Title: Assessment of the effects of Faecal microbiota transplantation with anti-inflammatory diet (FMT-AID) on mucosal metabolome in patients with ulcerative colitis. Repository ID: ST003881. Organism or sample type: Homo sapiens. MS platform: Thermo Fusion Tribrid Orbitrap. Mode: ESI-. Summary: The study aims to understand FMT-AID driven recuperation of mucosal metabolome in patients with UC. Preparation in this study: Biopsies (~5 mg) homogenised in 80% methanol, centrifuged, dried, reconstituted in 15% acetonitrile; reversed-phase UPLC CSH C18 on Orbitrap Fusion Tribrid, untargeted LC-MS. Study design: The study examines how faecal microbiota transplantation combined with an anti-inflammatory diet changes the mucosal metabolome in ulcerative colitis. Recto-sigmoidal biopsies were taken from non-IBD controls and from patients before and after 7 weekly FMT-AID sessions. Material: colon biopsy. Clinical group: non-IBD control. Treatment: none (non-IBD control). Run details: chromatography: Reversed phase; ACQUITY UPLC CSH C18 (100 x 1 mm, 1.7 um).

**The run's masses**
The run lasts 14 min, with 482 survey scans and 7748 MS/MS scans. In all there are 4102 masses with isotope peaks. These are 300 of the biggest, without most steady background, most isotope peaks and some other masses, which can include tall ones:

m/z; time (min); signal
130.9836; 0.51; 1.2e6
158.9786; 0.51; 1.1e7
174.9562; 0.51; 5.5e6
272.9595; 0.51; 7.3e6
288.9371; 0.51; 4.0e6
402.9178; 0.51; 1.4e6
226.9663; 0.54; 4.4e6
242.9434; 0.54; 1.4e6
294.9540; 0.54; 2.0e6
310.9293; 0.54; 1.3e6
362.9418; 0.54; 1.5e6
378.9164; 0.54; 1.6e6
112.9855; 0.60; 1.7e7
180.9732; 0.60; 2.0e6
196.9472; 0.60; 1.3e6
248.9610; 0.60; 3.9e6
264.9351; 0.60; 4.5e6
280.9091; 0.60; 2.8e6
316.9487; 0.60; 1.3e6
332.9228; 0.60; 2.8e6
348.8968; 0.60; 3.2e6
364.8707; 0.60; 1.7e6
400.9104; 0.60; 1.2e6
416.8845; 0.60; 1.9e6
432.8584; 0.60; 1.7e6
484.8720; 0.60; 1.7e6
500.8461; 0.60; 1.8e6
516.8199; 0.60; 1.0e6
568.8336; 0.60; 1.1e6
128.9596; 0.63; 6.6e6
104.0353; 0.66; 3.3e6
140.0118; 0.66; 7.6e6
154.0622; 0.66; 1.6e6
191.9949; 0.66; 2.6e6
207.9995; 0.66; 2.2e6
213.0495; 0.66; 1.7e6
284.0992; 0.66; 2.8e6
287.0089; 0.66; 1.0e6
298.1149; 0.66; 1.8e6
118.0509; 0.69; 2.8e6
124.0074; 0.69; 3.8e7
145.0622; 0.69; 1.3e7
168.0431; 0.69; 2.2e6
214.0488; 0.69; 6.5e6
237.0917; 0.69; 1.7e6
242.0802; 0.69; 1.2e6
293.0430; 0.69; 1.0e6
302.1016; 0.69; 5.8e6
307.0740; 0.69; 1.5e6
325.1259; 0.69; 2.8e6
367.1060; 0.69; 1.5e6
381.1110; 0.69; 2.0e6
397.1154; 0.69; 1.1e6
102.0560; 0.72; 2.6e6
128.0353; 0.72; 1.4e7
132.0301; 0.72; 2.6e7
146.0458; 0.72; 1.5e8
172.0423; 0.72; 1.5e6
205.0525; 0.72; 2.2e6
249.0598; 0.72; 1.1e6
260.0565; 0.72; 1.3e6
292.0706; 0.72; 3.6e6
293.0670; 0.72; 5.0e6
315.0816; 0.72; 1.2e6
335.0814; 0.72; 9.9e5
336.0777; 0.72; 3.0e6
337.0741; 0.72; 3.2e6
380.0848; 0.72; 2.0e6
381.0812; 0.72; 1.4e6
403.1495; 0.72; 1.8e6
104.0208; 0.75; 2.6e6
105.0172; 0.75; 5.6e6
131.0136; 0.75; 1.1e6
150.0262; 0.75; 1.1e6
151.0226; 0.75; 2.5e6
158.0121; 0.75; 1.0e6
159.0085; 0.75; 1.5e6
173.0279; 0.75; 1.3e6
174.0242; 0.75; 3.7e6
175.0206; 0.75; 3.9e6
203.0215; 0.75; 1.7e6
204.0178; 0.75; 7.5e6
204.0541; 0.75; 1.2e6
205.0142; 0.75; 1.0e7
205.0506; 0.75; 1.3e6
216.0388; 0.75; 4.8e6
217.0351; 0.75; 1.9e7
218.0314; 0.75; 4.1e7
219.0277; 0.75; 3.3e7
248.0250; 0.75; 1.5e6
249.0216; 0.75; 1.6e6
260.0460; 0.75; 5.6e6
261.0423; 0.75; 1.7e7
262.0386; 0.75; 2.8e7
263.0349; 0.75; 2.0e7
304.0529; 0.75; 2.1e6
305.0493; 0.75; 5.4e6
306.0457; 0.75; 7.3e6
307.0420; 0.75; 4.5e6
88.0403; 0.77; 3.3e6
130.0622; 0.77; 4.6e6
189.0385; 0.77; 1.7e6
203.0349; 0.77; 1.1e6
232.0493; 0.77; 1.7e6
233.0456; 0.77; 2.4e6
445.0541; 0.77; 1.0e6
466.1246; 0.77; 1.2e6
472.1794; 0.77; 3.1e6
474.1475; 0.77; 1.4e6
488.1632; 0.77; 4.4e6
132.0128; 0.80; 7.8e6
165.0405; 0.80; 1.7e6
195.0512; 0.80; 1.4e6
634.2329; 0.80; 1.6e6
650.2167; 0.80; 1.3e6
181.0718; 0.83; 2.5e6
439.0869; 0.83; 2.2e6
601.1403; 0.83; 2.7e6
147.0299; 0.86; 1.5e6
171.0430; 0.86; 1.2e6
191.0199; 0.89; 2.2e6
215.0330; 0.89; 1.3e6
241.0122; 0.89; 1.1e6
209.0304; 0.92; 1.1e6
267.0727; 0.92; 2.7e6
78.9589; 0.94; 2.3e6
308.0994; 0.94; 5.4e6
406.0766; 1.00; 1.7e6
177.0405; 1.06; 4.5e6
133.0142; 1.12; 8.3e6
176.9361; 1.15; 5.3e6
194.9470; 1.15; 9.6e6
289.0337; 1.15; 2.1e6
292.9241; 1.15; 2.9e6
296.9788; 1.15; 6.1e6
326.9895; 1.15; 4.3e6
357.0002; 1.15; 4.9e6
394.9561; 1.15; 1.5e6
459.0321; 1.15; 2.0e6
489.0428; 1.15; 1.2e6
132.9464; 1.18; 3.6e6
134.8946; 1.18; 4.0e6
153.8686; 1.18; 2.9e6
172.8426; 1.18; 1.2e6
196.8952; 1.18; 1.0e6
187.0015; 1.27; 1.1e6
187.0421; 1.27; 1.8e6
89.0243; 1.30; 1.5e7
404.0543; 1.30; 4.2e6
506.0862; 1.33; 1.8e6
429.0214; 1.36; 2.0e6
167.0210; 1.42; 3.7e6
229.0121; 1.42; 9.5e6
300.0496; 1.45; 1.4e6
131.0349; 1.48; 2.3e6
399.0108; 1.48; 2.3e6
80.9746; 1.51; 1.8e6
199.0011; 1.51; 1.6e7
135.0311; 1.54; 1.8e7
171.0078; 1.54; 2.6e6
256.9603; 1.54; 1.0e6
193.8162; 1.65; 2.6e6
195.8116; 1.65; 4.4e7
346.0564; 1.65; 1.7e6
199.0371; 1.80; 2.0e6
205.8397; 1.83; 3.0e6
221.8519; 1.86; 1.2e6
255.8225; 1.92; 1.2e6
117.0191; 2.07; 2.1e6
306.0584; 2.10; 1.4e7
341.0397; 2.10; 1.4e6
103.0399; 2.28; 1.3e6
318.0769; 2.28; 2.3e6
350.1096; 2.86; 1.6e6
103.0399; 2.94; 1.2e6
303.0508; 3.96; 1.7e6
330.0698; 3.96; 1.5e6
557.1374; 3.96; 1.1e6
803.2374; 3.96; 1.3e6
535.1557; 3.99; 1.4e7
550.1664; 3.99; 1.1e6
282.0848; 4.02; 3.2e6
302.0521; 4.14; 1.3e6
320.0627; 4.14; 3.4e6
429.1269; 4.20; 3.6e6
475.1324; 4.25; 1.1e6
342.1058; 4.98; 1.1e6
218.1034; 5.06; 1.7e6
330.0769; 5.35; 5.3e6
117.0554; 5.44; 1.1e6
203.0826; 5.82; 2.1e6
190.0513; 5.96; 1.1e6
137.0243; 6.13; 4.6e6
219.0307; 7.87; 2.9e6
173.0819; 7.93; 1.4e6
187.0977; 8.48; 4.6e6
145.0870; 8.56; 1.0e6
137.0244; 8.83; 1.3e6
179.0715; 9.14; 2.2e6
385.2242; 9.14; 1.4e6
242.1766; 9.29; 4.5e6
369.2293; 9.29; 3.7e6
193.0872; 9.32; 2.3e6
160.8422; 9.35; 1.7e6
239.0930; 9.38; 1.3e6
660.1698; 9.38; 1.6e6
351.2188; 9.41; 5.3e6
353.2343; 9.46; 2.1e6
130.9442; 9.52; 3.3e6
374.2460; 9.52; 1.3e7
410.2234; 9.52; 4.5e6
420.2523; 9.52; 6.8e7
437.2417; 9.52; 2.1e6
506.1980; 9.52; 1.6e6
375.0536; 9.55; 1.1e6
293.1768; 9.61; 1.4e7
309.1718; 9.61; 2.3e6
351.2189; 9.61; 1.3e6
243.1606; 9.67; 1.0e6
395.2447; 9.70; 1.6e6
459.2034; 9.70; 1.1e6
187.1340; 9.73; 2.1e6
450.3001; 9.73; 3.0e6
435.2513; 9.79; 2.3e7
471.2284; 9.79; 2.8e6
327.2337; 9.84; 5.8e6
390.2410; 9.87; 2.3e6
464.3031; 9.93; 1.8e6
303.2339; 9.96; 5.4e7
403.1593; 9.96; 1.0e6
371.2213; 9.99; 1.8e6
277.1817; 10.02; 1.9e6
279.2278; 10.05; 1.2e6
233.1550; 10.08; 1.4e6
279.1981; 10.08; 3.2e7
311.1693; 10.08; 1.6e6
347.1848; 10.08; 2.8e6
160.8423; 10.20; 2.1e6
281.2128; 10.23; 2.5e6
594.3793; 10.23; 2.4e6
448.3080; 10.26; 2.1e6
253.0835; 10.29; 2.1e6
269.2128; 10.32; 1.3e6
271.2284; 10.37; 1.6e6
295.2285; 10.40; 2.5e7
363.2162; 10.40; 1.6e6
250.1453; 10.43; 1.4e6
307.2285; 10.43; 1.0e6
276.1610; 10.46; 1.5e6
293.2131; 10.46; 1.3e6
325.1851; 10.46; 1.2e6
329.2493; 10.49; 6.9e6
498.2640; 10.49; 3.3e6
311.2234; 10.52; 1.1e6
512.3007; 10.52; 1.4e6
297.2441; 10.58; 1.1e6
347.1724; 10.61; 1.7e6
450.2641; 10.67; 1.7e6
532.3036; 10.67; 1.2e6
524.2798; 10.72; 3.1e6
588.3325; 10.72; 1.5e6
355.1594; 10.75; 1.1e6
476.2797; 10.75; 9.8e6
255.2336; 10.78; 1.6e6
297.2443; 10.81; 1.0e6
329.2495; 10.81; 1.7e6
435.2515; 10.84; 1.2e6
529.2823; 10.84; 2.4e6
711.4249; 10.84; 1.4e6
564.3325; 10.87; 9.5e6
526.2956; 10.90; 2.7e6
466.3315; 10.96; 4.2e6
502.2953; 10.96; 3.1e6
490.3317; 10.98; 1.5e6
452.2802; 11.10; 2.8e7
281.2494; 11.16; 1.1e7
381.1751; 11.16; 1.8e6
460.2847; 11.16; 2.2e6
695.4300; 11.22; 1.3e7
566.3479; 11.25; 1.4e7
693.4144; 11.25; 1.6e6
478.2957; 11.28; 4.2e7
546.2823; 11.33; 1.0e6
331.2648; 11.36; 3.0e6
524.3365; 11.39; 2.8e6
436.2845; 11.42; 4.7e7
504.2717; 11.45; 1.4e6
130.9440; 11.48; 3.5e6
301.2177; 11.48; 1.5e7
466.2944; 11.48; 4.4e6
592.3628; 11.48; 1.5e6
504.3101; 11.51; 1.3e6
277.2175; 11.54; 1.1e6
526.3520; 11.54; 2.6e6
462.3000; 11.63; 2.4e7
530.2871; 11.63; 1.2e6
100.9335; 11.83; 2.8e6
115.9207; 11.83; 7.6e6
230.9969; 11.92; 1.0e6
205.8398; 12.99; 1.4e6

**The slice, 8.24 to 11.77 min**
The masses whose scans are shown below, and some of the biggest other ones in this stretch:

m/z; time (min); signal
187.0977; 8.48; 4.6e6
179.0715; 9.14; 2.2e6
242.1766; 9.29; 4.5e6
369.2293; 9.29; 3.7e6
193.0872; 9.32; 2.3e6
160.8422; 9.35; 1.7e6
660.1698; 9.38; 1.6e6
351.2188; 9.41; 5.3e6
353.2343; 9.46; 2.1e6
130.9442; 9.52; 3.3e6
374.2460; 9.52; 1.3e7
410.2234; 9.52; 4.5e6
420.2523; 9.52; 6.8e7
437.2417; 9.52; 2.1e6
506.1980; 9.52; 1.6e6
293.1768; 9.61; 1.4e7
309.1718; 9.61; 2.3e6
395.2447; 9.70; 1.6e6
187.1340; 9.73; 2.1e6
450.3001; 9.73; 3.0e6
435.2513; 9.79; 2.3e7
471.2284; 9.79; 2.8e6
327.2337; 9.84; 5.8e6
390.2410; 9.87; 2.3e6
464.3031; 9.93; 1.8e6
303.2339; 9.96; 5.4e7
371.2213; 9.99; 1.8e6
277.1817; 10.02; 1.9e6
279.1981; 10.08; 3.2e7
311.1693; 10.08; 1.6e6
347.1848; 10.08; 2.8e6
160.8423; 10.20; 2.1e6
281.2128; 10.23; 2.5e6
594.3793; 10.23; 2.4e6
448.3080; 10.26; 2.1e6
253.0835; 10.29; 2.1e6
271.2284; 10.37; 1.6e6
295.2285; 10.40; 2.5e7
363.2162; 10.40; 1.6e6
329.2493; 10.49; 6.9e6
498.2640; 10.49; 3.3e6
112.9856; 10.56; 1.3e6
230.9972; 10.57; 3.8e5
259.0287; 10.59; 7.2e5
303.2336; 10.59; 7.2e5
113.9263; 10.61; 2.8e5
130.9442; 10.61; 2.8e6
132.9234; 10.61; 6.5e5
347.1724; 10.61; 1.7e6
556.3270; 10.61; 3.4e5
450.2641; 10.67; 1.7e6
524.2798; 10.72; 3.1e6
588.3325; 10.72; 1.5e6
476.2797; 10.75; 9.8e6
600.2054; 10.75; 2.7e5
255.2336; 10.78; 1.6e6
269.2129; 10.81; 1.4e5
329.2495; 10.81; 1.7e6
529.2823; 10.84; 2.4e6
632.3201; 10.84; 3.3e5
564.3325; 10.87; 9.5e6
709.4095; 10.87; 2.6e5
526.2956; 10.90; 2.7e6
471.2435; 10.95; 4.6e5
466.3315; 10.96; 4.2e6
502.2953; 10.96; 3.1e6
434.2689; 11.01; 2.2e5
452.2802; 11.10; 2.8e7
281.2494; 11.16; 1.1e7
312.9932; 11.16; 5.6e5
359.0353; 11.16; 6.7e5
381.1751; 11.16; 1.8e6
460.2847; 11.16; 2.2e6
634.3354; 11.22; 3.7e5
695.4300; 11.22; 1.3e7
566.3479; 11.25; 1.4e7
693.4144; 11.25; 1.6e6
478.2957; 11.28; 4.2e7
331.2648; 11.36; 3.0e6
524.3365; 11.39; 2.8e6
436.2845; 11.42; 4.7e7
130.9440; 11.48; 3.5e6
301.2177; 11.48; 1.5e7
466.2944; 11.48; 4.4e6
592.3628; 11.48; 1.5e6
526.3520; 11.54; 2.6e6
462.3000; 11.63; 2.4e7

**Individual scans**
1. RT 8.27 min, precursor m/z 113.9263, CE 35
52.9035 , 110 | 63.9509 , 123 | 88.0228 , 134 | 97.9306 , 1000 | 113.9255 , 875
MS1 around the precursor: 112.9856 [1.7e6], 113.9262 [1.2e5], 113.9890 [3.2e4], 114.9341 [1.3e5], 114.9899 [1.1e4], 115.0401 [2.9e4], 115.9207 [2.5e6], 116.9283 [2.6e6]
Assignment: Reads as inorganic or metal-containing ion. (p = 0.65)

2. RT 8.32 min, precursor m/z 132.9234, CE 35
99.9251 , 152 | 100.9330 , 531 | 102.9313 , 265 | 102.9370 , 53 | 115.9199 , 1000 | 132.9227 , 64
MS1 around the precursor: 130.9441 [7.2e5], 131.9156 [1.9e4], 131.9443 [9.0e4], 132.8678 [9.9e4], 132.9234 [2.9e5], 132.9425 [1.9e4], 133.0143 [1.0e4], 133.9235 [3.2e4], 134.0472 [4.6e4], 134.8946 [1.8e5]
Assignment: Reads as inorganic or metal-containing ion. (p = 0.80)

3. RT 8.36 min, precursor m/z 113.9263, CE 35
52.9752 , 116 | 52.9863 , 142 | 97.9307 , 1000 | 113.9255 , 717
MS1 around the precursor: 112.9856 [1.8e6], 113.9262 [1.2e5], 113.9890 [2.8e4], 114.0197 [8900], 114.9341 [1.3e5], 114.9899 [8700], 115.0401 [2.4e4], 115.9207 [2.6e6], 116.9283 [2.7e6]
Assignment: Reads as inorganic or metal-containing ion. A better scan would help confirm this. (p = 0.78)

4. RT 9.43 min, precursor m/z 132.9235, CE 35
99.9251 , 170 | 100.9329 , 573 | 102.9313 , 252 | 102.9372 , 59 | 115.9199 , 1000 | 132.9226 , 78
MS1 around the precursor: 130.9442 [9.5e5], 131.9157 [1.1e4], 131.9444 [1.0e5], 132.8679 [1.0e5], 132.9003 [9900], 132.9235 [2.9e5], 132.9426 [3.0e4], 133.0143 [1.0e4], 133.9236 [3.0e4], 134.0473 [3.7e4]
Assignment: Reads as inorganic or metal-containing ion. (p = 0.80)

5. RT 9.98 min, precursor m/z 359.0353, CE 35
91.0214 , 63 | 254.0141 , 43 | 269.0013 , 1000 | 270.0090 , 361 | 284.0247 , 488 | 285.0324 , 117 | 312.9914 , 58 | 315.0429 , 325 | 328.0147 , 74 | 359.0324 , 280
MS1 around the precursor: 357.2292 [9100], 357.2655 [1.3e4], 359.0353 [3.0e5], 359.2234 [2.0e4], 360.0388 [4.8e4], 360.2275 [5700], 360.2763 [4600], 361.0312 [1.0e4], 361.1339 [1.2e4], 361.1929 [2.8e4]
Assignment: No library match. Candidate ion formulas, none certain: C16H11N2O6S-, score 0.80. If right, neutral C16H12N2O6S, [M-H]-. Under C16H11N2O6S-: assigned ions: 315.0429 C15H11N2O4S-, 285.0324 C14H9N2O3S-. Neutral losses: CO2 to 315.0429, C2H2O3 to 285.0324.

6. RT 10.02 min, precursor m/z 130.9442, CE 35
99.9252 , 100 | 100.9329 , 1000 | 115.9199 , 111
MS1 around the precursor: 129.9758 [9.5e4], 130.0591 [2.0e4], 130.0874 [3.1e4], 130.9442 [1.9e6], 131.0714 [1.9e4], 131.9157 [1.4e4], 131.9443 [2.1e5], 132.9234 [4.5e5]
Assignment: Reads as inorganic or metal-containing ion. (p = 0.80)

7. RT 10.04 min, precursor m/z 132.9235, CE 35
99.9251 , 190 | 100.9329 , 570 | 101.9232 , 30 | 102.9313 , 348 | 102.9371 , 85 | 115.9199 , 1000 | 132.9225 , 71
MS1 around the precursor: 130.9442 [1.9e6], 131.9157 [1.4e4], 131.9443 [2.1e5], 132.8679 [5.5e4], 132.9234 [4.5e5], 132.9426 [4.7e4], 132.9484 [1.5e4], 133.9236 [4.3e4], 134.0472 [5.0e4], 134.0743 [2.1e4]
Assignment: Reads as inorganic or metal-containing ion. (p = 0.80)

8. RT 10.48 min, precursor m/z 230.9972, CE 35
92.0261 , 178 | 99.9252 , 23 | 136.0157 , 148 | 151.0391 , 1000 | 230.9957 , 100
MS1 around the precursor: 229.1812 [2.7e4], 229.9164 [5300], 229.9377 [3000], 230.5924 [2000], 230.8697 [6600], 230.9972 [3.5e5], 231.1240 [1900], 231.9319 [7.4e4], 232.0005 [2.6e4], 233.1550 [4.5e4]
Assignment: C8H7O6S-; most likely C8H8O6S as [M-H]-. No structure assigned. (p = 1.00).
Assigned peaks: 230.9957 C8H7O6S- (precursor) | 151.0391 C8H7O3- (loss of SO3) | 136.0157 C7H4O3-• | 92.0261 C6H4O-•
Chance of each structure for C8H8O6S [M-H]-: methyl-4-hydroxybenzoate O-sulfate, COC(=O)c1ccc(OS(=O)(=O)O)cc1, p=0.49 | Vanillin-4-sulfate, COc1cc(C=O)ccc1OS(=O)(=O)O, p=0.04 | COC(=O)c1cccc(OS(=O)(=O)O)c1 (in silico), p=0.03 | other, p=0.44

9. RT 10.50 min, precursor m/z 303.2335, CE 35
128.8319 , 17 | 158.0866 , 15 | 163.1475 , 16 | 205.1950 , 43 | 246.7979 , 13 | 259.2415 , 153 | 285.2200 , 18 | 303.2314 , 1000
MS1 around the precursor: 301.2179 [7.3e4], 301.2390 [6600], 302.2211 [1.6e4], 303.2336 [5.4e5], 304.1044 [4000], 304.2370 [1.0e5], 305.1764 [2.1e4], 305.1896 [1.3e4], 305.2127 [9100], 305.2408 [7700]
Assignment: C20H31O2-; most likely C20H32O2 as [M-H]-. No structure assigned. (p = 0.94). Likely class: Fatty Acyls.
Assigned peaks: 303.2314 C20H31O2- (precursor) | 285.2200 C20H29O- (loss of H2O) | 259.2415 C19H31- (loss of CO2) | 205.1950 C15H25- (loss of C5H6O2) | 163.1475 C12H19-

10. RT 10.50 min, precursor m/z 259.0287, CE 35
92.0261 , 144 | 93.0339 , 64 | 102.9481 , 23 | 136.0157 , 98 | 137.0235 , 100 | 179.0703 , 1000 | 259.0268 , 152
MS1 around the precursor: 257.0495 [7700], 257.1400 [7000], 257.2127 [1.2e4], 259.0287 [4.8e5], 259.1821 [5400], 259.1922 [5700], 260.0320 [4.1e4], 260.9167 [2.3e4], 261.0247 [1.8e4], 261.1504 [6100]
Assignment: Likely propyl 4-hydroxybenzoate sulfate, CCCOC(=O)c1ccc(OS(=O)(=O)O)cc1 (C10H12O6S, [M-H]-). (p = 0.76). Likely class: Benzene and substituted derivatives.
Assigned peaks: 259.0268 C10H11O6S- (precursor) | 179.0703 C10H11O3- (loss of SO3) | 137.0235 C7H5O3- | 93.0339 C6H5O- | 92.0261 C6H4O-•
Chance of each structure for C10H12O6S [M-H]-: propyl 4-hydroxybenzoate sulfate, CCCOC(=O)c1ccc(OS(=O)(=O)O)cc1, p=0.76 | other, p=0.24

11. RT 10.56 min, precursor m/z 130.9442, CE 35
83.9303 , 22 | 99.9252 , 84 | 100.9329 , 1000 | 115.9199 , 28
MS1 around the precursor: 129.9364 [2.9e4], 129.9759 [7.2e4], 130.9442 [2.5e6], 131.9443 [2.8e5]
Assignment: Reads as inorganic or metal-containing ion. (p = 0.80)

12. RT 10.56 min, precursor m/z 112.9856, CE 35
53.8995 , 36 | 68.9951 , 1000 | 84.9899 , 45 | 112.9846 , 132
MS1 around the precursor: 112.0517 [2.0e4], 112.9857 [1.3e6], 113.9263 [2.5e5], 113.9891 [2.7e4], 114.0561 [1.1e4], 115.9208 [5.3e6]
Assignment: C2F3O2-; most likely C2HF3O2 as [M-H]-. No structure assigned. (p = 0.98). Likely class: Carboxylic acids and derivatives.
Assigned peaks: 112.9846 C2F3O2- (precursor) | 84.9899 CF3O- (loss of CO) | 68.9951 CF3- (loss of CO2)
Chance of each structure for C2HF3O2 [M-H]-: Trifluoroacetic acid, O=C(O)C(F)(F)F, p=0.49 | 2,2-difluoro-2-hydroxyacetyl fluoride, O=C(F)C(O)(F)F, p=0.13 | difluoromethyl carbonofluoridate, O=C(F)OC(F)F, p=0.04 | other, p=0.34

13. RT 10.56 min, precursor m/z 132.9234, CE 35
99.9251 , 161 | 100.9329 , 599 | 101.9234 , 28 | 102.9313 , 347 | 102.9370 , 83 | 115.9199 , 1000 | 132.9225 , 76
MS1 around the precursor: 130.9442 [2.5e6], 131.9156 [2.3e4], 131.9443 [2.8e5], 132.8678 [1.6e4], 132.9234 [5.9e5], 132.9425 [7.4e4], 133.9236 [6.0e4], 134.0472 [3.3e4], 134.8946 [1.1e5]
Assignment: Reads as inorganic or metal-containing ion. (p = 0.80)

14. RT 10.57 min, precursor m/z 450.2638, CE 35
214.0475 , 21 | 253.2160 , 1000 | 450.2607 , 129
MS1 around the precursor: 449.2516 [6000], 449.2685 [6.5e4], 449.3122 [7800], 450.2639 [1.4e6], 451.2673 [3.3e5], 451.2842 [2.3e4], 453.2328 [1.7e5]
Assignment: Level 3: LPE 16:1 | C21H42NO7P | [M-H]-.
Assigned peaks: 450.2607 C21H41NO7P- (precursor) | 253.2160 C16H29O2-

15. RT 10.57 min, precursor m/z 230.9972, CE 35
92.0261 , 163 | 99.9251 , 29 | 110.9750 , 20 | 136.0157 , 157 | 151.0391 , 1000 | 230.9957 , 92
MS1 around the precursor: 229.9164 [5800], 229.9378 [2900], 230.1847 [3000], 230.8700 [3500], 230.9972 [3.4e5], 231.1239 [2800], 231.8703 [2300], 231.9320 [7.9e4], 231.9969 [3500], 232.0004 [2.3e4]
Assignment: C8H7O6S-; most likely C8H8O6S as [M-H]-. No structure assigned. (p = 1.00).
Assigned peaks: 230.9957 C8H7O6S- (precursor) | 151.0391 C8H7O3- (loss of SO3) | 136.0157 C7H4O3-• | 92.0261 C6H4O-•
Chance of each structure for C8H8O6S [M-H]-: methyl-4-hydroxybenzoate O-sulfate, COC(=O)c1ccc(OS(=O)(=O)O)cc1, p=0.49 | Vanillin-4-sulfate, COc1cc(C=O)ccc1OS(=O)(=O)O, p=0.04 | COC(=O)c1cccc(OS(=O)(=O)O)c1 (in silico), p=0.03 | other, p=0.44

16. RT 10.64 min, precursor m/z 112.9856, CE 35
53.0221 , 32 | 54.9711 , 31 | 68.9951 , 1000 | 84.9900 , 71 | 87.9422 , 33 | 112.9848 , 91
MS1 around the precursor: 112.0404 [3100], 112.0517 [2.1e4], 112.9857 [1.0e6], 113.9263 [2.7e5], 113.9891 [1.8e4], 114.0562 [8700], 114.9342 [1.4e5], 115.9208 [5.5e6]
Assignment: C2F3O2-; most likely C2HF3O2 as [M-H]-. No structure assigned. (p = 0.99).
Assigned peaks: 112.9848 C2F3O2- (precursor) | 84.9900 CF3O- (loss of CO) | 68.9951 CF3- (loss of CO2)
Chance of each structure for C2HF3O2 [M-H]-: Trifluoroacetic acid, O=C(O)C(F)(F)F, p=0.49 | 2,2-difluoro-2-hydroxyacetyl fluoride, O=C(F)C(O)(F)F, p=0.16 | difluoromethyl carbonofluoridate, O=C(F)OC(F)F, p=0.04 | other, p=0.31

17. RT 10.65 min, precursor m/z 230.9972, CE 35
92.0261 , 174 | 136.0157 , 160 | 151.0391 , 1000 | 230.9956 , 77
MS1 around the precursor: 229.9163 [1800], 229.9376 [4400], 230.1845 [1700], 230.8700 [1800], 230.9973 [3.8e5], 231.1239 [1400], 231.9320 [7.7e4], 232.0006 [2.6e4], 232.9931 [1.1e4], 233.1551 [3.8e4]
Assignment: C8H7O6S-; most likely C8H8O6S as [M-H]-. No structure assigned. (p = 1.00).
Assigned peaks: 230.9956 C8H7O6S- (precursor) | 151.0391 C8H7O3- (loss of SO3) | 136.0157 C7H4O3-• | 92.0261 C6H4O-•
Chance of each structure for C8H8O6S [M-H]-: methyl-4-hydroxybenzoate O-sulfate, COC(=O)c1ccc(OS(=O)(=O)O)cc1, p=0.49 | Vanillin-4-sulfate, COc1cc(C=O)ccc1OS(=O)(=O)O, p=0.04 | COC(=O)c1cccc(OS(=O)(=O)O)c1 (in silico), p=0.03 | other, p=0.44

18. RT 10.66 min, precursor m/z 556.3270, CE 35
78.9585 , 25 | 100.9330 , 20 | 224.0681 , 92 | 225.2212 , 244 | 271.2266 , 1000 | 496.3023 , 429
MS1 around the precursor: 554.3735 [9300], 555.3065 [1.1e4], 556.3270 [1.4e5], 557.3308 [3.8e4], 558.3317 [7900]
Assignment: A weak lead: LPC 16:0;O, C24H50NO8P, [M+HCOO]-. (p = 0.72).
Assigned peaks: 496.3023 C23H47NO8P- (loss of C2H4O2) | 271.2266 C16H31O3- | 225.2212 C15H29O- | 224.0681 C7H15NO5P-

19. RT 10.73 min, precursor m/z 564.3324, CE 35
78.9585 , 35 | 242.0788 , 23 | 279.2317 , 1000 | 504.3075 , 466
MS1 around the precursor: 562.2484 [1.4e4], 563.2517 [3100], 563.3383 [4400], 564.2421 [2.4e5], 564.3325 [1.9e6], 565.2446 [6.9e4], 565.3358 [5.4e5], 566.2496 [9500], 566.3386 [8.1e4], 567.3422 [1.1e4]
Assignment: LPC 18:2, C26H50NO7P, [M+HCOO]-; lysophosphatidylcholine by its class-specific fragments.
Assigned peaks: 504.3075 C25H47NO7P- (loss of C2H4O2) | 279.2317 C18H31O2-

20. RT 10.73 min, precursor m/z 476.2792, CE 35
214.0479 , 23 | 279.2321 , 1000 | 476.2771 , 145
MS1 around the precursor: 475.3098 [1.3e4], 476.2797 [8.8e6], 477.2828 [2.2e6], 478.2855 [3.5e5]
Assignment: C23H43NO7P-; most likely C23H44NO7P as [M-H]-. No structure assigned. (p = 1.00).
Assigned peaks: 476.2771 C23H43NO7P- (precursor) | 279.2321 C18H31O2-

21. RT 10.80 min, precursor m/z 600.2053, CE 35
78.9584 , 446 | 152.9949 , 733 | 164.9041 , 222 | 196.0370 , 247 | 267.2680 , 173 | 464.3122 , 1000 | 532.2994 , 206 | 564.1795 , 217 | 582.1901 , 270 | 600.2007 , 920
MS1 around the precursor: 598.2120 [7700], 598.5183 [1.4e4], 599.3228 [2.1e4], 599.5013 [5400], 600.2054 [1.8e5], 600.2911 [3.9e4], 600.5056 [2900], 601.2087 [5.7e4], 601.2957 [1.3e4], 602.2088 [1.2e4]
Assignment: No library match. No confident formula. Neutral losses: H2O to 582.1901, 2 H2O to 564.1795.

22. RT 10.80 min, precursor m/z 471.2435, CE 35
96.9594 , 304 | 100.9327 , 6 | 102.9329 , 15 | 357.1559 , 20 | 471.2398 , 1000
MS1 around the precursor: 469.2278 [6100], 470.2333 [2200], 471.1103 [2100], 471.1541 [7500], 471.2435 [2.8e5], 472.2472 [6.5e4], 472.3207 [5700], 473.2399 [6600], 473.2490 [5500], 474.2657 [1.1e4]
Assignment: C24H39O7S-; most likely C24H40O7S as [M-H]-. No structure assigned. (p = 0.70). Likely class: Steroids and steroid derivatives.
Assigned peaks: 471.2398 C24H39O7S- (precursor) | 96.9594 HO4S-
Chance of each structure for C24H40O7S [M-H]-: Ursodeoxycholic acid 3-sulfate, CC(CCC(=O)O)C1CCC2C3C(O)CC4CC(OS(=O)(=O)O)CCC4(C)C3CCC12C, p=0.08 | CC(CCC(=O)O)C1CCC2C3CCC4CC(O)(OS(=O)(=O)O)CCC4(C)C3CCC12C, p=0.06 | CC(CCCOS(=O)(=O)O)C1CCCC2C1C(O)CC1C2C(O)CC2CC(=O)CCC21C, p=0.05 | Chenodeoxycholic acid sulfate, CC(CCC(=O)O)C1CCC2C3C(OS(=O)(=O)O)CC4CC(O)CCC4(C)C3CCC12C, p=0.04 | 3-Ketopetromyzonol sulfate, CC(CCCOS(=O)(=O)O)C1CCC2C3C(O)CC4CC(=O)CCC4(C)C3CC(O)C12C, p=0.04 | other, p=0.73

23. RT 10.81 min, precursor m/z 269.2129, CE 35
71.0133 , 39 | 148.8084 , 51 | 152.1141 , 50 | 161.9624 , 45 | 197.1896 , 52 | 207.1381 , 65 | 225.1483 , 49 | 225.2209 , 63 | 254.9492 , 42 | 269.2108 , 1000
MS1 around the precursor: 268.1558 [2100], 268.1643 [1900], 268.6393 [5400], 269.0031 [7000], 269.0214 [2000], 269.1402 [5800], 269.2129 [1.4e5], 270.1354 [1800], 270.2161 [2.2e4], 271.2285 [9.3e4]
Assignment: Tentative composition C16H29O3-. (p = 0.87).
Assigned peaks: 269.2108 C16H29O3- (precursor) | 225.2209 C15H29O- (loss of CO2) | 225.1483 C13H21O3- (loss of C3H8) | 207.1381 C13H19O2- | 197.1896 C13H25O- (loss of C3H4O2) | 71.0133 C3H3O2-

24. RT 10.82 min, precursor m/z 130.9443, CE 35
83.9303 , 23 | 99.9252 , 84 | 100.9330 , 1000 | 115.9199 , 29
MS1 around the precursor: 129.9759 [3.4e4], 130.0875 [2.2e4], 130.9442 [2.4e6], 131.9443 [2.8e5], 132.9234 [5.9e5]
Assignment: Reads as inorganic or metal-containing ion. (p = 0.80)

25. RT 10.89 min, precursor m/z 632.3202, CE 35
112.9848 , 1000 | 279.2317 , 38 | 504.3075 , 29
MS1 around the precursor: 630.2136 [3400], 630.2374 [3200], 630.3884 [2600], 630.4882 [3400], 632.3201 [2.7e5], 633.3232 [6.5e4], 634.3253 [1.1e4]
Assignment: Elutes with scan 19, and together they fit one molecule, C26H50NO7P, as [M+HCOO]- there and [M+HCOO+HCOONa]- here. So this ion is probably C28H52NNaO11P-.
Assigned peaks: 112.9848 C2H2NaO4-

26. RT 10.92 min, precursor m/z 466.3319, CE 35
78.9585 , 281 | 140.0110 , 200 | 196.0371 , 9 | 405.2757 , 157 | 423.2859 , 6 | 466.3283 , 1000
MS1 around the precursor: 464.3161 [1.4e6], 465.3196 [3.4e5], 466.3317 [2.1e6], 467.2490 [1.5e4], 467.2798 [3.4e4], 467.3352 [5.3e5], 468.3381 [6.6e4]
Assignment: Ion formula C23H49NO6P-; adduct and structure open. (p = 1.00). Likely class: Glycerophospholipids.
Assigned peaks: 466.3283 C23H49NO6P- (precursor) | 405.2757 C21H42O5P- (loss of C2H7NO) | 140.0110 C2H7NO4P- | 78.9585 O3P-

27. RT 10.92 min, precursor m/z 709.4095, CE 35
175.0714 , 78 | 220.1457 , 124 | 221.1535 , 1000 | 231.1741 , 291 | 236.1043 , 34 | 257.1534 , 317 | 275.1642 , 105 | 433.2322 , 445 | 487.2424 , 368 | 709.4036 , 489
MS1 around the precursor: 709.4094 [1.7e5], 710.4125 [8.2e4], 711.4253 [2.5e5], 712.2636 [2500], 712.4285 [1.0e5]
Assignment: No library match. Candidate ion formulas, none certain: C40H57N2O9-, score 0.11.

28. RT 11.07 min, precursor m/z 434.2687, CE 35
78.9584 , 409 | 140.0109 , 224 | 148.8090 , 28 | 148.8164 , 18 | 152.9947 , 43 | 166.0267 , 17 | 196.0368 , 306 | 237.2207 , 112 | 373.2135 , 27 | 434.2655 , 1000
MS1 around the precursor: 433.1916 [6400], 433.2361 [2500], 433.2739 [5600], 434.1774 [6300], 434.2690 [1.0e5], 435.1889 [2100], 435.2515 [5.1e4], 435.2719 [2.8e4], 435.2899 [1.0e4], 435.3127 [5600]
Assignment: Ion formula C21H41NO6P-; adduct and structure open. (p = 1.00). Likely class: Glycerophospholipids.
Assigned peaks: 434.2655 C21H41NO6P- (precursor) | 373.2135 C19H34O5P- (loss of C2H7NO) | 237.2207 C16H29O- | 196.0368 C5H11NO5P- | 166.0267 C4H9NO4P- | 152.9947 C3H6O5P- | 140.0109 C2H7NO4P- | 78.9584 O3P-

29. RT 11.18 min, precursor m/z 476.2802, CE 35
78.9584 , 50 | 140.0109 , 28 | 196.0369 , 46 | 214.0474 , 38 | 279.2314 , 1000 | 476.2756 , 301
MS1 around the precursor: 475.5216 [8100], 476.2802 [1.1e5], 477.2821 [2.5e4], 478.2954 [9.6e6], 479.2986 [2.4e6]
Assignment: [M-H]- of LPE 18:2, C23H44NO7P (rule-based lipid annotation).
Assigned peaks: 476.2756 C23H43NO7P- (precursor) | 279.2314 C18H31O2- | 196.0369 C5H11NO5P- | 78.9584 O3P-

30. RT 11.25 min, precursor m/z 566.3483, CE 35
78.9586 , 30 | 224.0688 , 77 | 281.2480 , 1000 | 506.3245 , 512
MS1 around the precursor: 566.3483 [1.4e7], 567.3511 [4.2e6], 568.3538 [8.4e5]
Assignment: LPC 18:1, C26H52NO7P, [M+HCOO]-; lysophosphatidylcholine by its class-specific fragments. The chain is known only by its carbons and double bonds.
Assigned peaks: 281.2480 C18H33O2- | 224.0688 C7H15NO5P-

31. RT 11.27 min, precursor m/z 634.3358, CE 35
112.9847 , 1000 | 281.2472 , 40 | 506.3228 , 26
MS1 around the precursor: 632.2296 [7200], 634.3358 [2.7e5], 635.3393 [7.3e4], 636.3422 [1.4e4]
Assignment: Elutes with scan 30, and together they fit one molecule, C26H52NO7P, as [M+HCOO]- there and [M+HCOO+HCOONa]- here. So this ion is probably C28H54NNaO11P-.
Assigned peaks: 112.9847 C2H2NaO4-

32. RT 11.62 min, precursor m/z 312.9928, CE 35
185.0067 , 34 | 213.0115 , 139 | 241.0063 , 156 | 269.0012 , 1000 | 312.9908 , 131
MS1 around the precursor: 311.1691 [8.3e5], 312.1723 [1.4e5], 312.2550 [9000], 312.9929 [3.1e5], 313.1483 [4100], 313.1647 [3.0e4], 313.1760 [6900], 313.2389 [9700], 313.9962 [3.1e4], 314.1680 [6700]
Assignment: C14H5N2O5S-; most likely C14H6N2O5S as [M-H]-. No structure assigned. (p = 0.72)

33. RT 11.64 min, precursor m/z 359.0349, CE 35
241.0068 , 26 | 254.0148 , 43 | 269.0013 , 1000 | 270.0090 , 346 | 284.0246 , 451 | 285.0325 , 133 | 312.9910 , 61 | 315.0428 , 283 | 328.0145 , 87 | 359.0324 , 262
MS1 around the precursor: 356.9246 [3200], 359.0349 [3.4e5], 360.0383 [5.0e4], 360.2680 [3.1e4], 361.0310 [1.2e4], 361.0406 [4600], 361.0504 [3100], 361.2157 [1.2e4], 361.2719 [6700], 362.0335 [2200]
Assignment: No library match. Candidate ion formulas, none certain: C16H11N2O6S-, score 0.89. If right, neutral C16H12N2O6S, [M-H]-. Under C16H11N2O6S-: peaks explained: 315.0428 C15H11N2O4S-, 285.0325 C14H9N2O3S-. Neutral losses: CO2 to 315.0428, C2H2O3 to 285.0325.

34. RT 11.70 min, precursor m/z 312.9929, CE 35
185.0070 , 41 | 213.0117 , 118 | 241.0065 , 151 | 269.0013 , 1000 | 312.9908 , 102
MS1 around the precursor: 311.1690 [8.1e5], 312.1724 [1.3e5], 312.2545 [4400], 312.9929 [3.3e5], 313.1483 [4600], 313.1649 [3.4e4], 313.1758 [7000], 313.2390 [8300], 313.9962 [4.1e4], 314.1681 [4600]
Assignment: C14H5N2O5S-; most likely C14H6N2O5S as [M-H]-. No structure assigned. (p = 0.72)

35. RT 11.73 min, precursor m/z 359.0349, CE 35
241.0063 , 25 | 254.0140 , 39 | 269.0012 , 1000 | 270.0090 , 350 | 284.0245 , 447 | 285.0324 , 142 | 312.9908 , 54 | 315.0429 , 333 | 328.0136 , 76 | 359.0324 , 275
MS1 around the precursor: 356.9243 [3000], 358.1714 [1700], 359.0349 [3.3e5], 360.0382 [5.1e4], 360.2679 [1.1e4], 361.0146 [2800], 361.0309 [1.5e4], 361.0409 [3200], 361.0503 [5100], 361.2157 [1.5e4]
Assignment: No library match. Candidate ion formulas, none certain: C16H11N2O6S-, score 0.79. If right, neutral C16H12N2O6S, [M-H]-. Under C16H11N2O6S-: fragments: 315.0429 C15H11N2O4S-, 285.0324 C14H9N2O3S-. Neutral losses: CO2 to 315.0429, C2H2O3 to 285.0324.

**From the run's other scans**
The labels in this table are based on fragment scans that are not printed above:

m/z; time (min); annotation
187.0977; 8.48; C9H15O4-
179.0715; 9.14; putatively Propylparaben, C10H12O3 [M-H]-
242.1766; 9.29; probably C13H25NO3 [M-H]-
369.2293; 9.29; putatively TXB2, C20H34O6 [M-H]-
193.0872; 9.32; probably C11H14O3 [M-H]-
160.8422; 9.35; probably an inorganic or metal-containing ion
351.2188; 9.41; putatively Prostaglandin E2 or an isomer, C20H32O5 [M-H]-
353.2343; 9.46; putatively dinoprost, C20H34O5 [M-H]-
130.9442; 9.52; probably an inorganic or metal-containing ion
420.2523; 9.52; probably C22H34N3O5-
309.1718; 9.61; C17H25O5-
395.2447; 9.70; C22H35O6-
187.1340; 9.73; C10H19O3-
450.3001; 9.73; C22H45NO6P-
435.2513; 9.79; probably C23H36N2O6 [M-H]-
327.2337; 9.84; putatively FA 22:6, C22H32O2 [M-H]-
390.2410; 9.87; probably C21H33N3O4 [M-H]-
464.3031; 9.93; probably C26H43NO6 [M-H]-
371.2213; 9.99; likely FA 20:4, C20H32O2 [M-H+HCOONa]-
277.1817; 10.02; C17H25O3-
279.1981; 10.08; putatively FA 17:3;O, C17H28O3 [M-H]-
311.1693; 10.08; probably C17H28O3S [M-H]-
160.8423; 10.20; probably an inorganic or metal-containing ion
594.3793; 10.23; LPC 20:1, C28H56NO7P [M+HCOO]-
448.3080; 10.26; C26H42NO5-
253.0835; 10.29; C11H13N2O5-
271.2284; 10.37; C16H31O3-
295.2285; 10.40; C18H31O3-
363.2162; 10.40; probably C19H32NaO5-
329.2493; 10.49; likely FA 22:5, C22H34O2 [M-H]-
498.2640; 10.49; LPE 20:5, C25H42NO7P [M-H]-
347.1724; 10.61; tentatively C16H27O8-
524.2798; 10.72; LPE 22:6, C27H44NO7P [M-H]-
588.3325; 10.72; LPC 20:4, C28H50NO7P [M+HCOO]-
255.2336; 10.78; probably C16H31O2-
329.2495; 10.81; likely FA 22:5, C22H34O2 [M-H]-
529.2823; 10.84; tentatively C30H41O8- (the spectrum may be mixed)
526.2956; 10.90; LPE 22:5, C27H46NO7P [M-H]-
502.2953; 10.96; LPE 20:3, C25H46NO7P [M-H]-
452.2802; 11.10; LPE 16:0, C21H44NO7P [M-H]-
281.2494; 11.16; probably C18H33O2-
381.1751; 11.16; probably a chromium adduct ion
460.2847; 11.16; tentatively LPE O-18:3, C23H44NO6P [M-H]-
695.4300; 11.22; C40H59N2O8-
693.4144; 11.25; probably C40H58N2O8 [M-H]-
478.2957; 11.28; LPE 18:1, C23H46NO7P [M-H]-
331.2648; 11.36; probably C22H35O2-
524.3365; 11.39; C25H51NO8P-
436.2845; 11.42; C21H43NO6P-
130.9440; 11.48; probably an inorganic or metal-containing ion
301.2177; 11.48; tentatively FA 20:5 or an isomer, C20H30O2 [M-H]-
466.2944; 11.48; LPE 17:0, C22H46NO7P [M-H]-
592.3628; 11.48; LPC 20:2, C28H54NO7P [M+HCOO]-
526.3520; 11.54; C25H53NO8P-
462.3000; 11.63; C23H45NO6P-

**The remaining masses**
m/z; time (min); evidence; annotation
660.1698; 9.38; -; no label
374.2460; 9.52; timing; probably [M-H]- of the molecule that gives 420.2523 (C21H33N3O3)
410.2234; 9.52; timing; probably [M+Cl]- of the molecule that gives 420.2523 (C21H33N3O3)
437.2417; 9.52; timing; probably [M+NO3]- of the molecule that gives 420.2523 (C21H33N3O3)
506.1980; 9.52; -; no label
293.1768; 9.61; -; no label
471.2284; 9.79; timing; probably [M+Cl]- of the molecule that gives 435.2513 (C23H36N2O6)
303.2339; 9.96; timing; probably [M-H]- of the molecule that gives 371.2213 (likely FA 20:4)
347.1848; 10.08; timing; probably [M-H+HCOONa]- of the molecule that gives 279.1981 (putatively FA 17:3;O)
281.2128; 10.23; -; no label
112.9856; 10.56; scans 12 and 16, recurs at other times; probably C2HF3O2 [M-H]- (perhaps background, or a peak's tail)
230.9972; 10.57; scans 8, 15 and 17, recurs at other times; probably C8H8O6S [M-H]- (perhaps background, or a peak's tail)
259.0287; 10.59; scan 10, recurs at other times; likely propyl 4-hydroxybenzoate sulfate, C10H12O6S [M-H]- (perhaps background, or a peak's tail)
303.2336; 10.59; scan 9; probably C20H32O2 [M-H]-
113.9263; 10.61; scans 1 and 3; probably an inorganic or metal-containing ion
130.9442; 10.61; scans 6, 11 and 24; probably an inorganic or metal-containing ion
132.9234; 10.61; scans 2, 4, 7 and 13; probably an inorganic or metal-containing ion
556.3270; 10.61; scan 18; tentatively LPC 16:0;O, C24H50NO8P [M+HCOO]-
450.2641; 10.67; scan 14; LPE 16:1, C21H42NO7P [M-H]-
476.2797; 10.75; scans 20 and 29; LPE 18:2, C23H44NO7P [M-H]-
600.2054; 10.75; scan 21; no label
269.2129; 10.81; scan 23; tentatively C16H29O3-
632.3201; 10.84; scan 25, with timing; probably [M+HCOO+HCOONa]- of the molecule that gives 564.3325 (LPC 18:2)
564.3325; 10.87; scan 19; LPC 18:2, C26H50NO7P [M+HCOO]-
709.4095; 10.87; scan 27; no label
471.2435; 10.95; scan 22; probably C24H40O7S [M-H]-
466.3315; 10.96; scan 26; C23H49NO6P-
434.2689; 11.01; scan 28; C21H41NO6P-
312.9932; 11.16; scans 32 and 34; probably C14H6N2O5S [M-H]-
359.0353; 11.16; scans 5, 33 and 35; no label
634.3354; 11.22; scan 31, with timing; probably [M+HCOO+HCOONa]- of the molecule that gives 566.3479 (LPC 18:1)
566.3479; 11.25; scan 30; LPC 18:1, C26H52NO7P [M+HCOO]-

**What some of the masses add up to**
- At 9.52 min, 4 masses probably come from one molecule, C21H33N3O3: 420.2523 [M+HCOO]-, 374.2460 [M-H]-, 410.2234 [M+Cl]- and 437.2417 [M+NO3]-.
- At 9.79 min, 2 masses probably come from one molecule, C23H36N2O6: 435.2513 [M-H]- and 471.2284 [M+Cl]-.
- At 9.99 min, 2 masses probably come from one molecule, likely FA 20:4 (C20H32O2): 371.2213 [M-H+HCOONa]- and 303.2339 [M-H]-.
- At 10.08 min, 2 masses probably come from one molecule, putatively FA 17:3;O (C17H28O3): 279.1981 [M-H]- and 347.1848 [M-H+HCOONa]-.
- At 10.87 min, 2 masses probably come from one molecule, LPC 18:2 (C26H50NO7P): 564.3325 [M+HCOO]- and 632.3201 [M+HCOO+HCOONa]-.
- At 11.25 min, 2 masses probably come from one molecule, LPC 18:1 (C26H52NO7P): 566.3479 [M+HCOO]- and 634.3354 [M+HCOO+HCOONa]-.